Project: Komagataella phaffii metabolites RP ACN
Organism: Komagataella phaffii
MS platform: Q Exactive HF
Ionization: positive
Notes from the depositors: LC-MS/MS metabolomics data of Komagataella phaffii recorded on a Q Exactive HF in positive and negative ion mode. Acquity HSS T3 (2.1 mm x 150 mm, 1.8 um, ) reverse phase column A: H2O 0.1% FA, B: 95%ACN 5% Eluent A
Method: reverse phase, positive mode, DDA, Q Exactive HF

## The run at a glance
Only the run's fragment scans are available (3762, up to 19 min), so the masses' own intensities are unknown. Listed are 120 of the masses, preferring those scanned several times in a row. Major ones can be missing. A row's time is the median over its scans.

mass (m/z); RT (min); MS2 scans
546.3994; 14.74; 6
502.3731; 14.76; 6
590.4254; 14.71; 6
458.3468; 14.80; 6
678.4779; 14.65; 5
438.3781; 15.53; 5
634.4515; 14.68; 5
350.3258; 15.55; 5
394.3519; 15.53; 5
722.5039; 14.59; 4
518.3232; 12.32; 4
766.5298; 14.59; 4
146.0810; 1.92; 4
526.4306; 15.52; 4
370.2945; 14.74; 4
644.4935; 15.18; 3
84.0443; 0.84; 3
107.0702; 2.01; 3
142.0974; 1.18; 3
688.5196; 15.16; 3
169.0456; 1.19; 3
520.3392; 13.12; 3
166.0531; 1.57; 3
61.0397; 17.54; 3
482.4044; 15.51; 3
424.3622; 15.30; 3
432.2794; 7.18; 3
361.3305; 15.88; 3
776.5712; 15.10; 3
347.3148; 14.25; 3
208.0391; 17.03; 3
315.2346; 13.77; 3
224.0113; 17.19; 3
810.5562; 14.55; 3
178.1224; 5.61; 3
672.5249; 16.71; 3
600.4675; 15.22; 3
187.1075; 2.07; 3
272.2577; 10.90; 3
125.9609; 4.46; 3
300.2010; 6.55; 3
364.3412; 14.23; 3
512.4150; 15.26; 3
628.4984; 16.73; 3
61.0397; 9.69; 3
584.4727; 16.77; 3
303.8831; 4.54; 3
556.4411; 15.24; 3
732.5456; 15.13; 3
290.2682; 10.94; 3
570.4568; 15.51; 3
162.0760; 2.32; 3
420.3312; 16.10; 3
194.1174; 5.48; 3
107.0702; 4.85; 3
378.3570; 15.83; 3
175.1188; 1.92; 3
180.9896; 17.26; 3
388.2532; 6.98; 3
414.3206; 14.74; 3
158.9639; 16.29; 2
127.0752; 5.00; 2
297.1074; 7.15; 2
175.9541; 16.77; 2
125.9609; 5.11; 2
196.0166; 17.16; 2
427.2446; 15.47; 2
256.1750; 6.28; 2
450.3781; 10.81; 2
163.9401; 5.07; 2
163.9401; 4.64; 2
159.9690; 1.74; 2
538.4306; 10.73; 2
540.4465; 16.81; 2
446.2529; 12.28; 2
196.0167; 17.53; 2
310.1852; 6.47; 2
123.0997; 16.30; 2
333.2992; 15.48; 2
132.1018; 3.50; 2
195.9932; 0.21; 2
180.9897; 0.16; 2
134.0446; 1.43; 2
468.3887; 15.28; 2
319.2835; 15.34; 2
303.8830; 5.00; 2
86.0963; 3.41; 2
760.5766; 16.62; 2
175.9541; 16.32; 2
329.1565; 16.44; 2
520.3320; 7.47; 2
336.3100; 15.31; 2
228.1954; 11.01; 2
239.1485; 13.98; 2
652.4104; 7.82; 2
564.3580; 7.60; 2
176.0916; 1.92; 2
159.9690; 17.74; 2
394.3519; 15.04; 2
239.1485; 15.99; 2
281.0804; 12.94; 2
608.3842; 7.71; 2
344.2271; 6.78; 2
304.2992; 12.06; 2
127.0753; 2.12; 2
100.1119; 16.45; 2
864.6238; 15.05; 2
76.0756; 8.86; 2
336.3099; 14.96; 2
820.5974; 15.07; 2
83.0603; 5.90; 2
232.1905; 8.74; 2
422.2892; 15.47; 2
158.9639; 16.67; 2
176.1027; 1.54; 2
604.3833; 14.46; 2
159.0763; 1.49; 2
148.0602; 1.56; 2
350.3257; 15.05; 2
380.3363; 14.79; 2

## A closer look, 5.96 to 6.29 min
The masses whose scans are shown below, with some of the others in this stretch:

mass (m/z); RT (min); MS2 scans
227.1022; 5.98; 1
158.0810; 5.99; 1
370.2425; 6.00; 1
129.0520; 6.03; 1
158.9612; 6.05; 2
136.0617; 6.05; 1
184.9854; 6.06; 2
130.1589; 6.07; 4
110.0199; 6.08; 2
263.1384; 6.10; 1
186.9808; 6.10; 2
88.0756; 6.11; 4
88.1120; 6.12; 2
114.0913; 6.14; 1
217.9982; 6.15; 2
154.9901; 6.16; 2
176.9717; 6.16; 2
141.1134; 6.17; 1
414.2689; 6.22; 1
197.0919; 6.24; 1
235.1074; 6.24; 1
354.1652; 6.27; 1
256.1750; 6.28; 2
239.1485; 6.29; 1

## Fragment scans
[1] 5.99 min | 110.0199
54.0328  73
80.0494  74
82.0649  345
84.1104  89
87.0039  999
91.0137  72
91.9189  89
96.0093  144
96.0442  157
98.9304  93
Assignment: Formula: undetermined. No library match.

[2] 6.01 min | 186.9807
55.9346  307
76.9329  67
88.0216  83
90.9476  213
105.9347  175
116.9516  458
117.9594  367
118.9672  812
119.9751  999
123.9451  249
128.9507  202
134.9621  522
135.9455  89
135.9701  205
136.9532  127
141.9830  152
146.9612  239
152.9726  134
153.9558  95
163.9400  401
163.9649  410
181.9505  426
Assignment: Reads as inorganic or metal-containing ion. Confidence 0.80.

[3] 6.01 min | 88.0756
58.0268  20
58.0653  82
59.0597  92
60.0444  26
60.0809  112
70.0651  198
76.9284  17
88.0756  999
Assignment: Ion C4H10NO+, likely [M+H]+ of C4H9NO; structure open. Confidence 0.98.
Possible structures for C4H9NO [M+H]+ (probability):
  Butyramide, CCCC(N)=O 14%
  Isobutyramide, CC(C)C(N)=O 6%
  Morpholine, C1COCCN1 5%
  3-ethylaziridin-2-ol, CCC1NC1O 4%
  none of these 71%

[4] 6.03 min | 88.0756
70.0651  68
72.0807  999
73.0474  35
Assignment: The ion is C4H10NO+.

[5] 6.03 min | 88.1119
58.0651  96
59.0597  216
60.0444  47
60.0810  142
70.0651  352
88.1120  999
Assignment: Neutral losses: C2H4 to 60.0810. Ion C5H14N+, likely [M+H]+ of C5H13N; structure open.

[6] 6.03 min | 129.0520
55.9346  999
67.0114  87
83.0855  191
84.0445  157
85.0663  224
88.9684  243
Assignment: Ion formula probably C4H10NaO3+. This spectrum alone may not be enough to confirm it.

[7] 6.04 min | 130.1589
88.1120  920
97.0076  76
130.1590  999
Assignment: Neutral losses: C3H6 to 88.1120. The ion is C8H20N+. Confidence 0.95. Likely class: Organonitrogen compounds. This scan alone may not settle the call.

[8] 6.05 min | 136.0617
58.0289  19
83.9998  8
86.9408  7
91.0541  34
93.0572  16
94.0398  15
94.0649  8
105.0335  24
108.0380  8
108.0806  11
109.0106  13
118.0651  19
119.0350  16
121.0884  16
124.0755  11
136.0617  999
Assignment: Neutral losses: NH3 to 119.0350. The ion is C5H6N5+.

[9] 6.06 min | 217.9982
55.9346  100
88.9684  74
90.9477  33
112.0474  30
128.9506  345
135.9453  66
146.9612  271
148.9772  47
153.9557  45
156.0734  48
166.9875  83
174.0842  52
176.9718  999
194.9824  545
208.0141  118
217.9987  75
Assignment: Reads as inorganic or metal-containing ion. Confidence 0.80.

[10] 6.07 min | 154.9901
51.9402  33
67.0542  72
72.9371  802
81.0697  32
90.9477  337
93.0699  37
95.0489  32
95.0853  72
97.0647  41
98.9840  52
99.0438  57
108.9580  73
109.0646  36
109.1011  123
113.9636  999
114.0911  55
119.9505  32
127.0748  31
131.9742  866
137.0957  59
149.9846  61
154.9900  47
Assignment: Reads as inorganic or metal-containing ion. Confidence 0.80.

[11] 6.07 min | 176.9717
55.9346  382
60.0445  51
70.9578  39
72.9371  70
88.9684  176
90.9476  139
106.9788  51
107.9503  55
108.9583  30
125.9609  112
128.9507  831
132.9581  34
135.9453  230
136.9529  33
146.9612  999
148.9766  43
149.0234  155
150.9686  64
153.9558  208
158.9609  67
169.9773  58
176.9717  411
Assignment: Reads as inorganic or metal-containing ion. Confidence 0.80.

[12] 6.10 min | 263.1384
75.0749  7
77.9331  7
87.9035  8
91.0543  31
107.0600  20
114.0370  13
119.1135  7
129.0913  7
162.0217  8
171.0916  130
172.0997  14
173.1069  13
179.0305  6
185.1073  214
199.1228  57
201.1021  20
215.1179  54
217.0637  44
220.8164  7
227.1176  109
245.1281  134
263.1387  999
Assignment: The ion is C14H19N2O3+. Confidence 0.99.

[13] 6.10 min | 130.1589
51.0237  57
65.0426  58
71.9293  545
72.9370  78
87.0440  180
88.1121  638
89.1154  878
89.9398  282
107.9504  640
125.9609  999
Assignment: Neutral losses: C3H6 to 88.1121. The ion is C8H20N+. Some main peaks are unassigned, so the spectrum may be mixed.

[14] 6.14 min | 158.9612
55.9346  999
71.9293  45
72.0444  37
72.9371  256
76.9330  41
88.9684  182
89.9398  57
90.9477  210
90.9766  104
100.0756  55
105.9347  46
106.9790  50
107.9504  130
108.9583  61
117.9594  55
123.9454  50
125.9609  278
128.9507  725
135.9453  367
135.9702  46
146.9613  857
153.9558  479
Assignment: Reads as inorganic or metal-containing ion. Confidence 0.80.

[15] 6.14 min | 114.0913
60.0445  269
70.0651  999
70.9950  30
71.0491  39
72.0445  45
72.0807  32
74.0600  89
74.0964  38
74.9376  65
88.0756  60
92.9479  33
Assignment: Ion C6H12NO+, likely [M+H]+ of C6H11NO; structure open. Confidence 0.80.
Possible structures for C6H11NO [M+H]+ (probability):
  2,4,5-trimethyl-2,5-dihydro-1,3-oxazole, CC1=NC(C)OC1C 20%
  none of these 80%

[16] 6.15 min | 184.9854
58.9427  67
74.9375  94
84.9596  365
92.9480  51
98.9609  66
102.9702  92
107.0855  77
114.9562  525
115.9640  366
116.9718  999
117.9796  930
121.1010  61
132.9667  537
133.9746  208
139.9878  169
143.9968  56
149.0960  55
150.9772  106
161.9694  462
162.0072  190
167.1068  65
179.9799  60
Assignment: Reads as inorganic or metal-containing ion. Confidence 0.80.

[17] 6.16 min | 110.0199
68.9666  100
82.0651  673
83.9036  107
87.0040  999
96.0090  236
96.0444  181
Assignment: Formula: undetermined. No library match.

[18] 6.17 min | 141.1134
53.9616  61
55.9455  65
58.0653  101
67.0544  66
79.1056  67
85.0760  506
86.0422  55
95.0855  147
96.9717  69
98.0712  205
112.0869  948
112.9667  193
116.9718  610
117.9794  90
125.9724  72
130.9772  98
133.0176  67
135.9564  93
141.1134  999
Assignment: Ion C6H13N4+, likely [M+H]+ of C6H12N4; structure open. Confidence 0.96. Likely class: Diazinanes.

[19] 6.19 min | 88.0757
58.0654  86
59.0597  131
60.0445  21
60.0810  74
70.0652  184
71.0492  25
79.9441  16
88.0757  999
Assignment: Ion C4H10NO+, likely [M+H]+ of C4H9NO; structure open. Confidence 1.00.
Possible structures for C4H9NO [M+H]+ (probability):
  Butyramide, CCCC(N)=O 14%
  Isobutyramide, CC(C)C(N)=O 6%
  Morpholine, C1COCCN1 5%
  3-ethylaziridin-2-ol, CCC1NC1O 4%
  none of these 71%

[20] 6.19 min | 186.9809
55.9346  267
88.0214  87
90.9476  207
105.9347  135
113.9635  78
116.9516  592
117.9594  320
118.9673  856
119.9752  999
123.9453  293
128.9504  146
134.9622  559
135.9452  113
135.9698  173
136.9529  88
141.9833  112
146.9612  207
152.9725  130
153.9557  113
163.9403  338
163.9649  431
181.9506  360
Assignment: Reads as inorganic or metal-containing ion. Confidence 0.80.

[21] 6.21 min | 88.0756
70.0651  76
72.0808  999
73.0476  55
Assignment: The ion is C4H10NO+.

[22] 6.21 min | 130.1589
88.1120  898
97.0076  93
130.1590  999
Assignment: Neutral losses: C3H6 to 88.1120. The ion is C8H20N+. Confidence 0.95. Likely class: Organonitrogen compounds. This scan alone may not settle the call.

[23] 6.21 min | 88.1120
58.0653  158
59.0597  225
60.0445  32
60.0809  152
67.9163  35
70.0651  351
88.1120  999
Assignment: Neutral losses: C2H4 to 60.0809. Ion C5H14N+, likely [M+H]+ of C5H13N; structure open.

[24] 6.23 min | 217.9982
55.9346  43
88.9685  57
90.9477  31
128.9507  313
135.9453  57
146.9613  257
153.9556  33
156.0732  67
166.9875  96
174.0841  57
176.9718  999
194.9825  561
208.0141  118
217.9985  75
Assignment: Reads as inorganic or metal-containing ion. Confidence 0.80.

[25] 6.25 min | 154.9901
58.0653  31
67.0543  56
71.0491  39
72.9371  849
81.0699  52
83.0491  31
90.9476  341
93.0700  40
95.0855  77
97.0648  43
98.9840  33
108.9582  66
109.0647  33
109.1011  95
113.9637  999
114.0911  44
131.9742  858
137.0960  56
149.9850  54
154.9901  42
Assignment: Reads as inorganic or metal-containing ion. Confidence 0.80.

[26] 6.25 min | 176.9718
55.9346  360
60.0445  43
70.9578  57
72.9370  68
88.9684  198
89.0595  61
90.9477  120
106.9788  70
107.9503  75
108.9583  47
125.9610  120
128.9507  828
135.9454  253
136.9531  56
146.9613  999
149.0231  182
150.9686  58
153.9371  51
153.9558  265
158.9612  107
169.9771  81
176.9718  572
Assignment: Reads as inorganic or metal-containing ion. Confidence 0.80.

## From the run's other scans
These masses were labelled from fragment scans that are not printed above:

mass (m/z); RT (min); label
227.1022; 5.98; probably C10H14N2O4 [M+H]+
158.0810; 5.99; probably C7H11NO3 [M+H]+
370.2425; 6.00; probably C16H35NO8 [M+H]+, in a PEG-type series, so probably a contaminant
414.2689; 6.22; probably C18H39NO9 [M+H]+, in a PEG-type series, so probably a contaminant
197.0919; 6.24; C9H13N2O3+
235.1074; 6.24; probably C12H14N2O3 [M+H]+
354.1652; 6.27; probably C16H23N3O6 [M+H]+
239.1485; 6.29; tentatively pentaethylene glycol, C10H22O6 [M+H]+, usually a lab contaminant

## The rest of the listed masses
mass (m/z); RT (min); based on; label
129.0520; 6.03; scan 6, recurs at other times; tentatively C4H10NaO3+ (perhaps background, or a peak's tail)
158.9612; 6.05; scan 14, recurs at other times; probably an inorganic or metal-containing ion (perhaps background, or a peak's tail)
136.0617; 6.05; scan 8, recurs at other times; probably C5H6N5+ (perhaps background, or a peak's tail)
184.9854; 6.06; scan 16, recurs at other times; probably an inorganic or metal-containing ion (perhaps background, or a peak's tail)
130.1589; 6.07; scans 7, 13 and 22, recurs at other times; probably C8H20N+ (perhaps background, or a peak's tail)
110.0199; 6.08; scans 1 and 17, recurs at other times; unassigned (perhaps background, or a peak's tail)
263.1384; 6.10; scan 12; C14H19N2O3+
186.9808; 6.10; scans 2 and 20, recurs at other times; probably an inorganic or metal-containing ion (perhaps background, or a peak's tail)
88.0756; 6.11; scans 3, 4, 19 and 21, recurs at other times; probably C4H9NO [M+H]+ (perhaps background, or a peak's tail)
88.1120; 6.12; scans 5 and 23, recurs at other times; probably C5H13N [M+H]+ (perhaps background, or a peak's tail)
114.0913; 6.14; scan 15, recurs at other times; probably C6H11NO [M+H]+ (perhaps background, or a peak's tail)
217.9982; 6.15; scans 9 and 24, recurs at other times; probably an inorganic or metal-containing ion (perhaps background, or a peak's tail)
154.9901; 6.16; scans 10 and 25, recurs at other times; probably an inorganic or metal-containing ion (perhaps background, or a peak's tail)
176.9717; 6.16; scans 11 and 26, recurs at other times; probably an inorganic or metal-containing ion (perhaps background, or a peak's tail)
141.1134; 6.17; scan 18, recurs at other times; probably C6H12N4 [M+H]+ (perhaps background, or a peak's tail)
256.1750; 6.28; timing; probably [M+NH4]+ of the molecule that gives 239.1485 (tentatively pentaethylene glycol), usually a lab contaminant

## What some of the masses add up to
- At 6.29 min, 2 masses probably come from one molecule, tentatively pentaethylene glycol (C10H22O6), usually a lab contaminant: 239.1485 [M+H]+ and 256.1750 [M+NH4]+.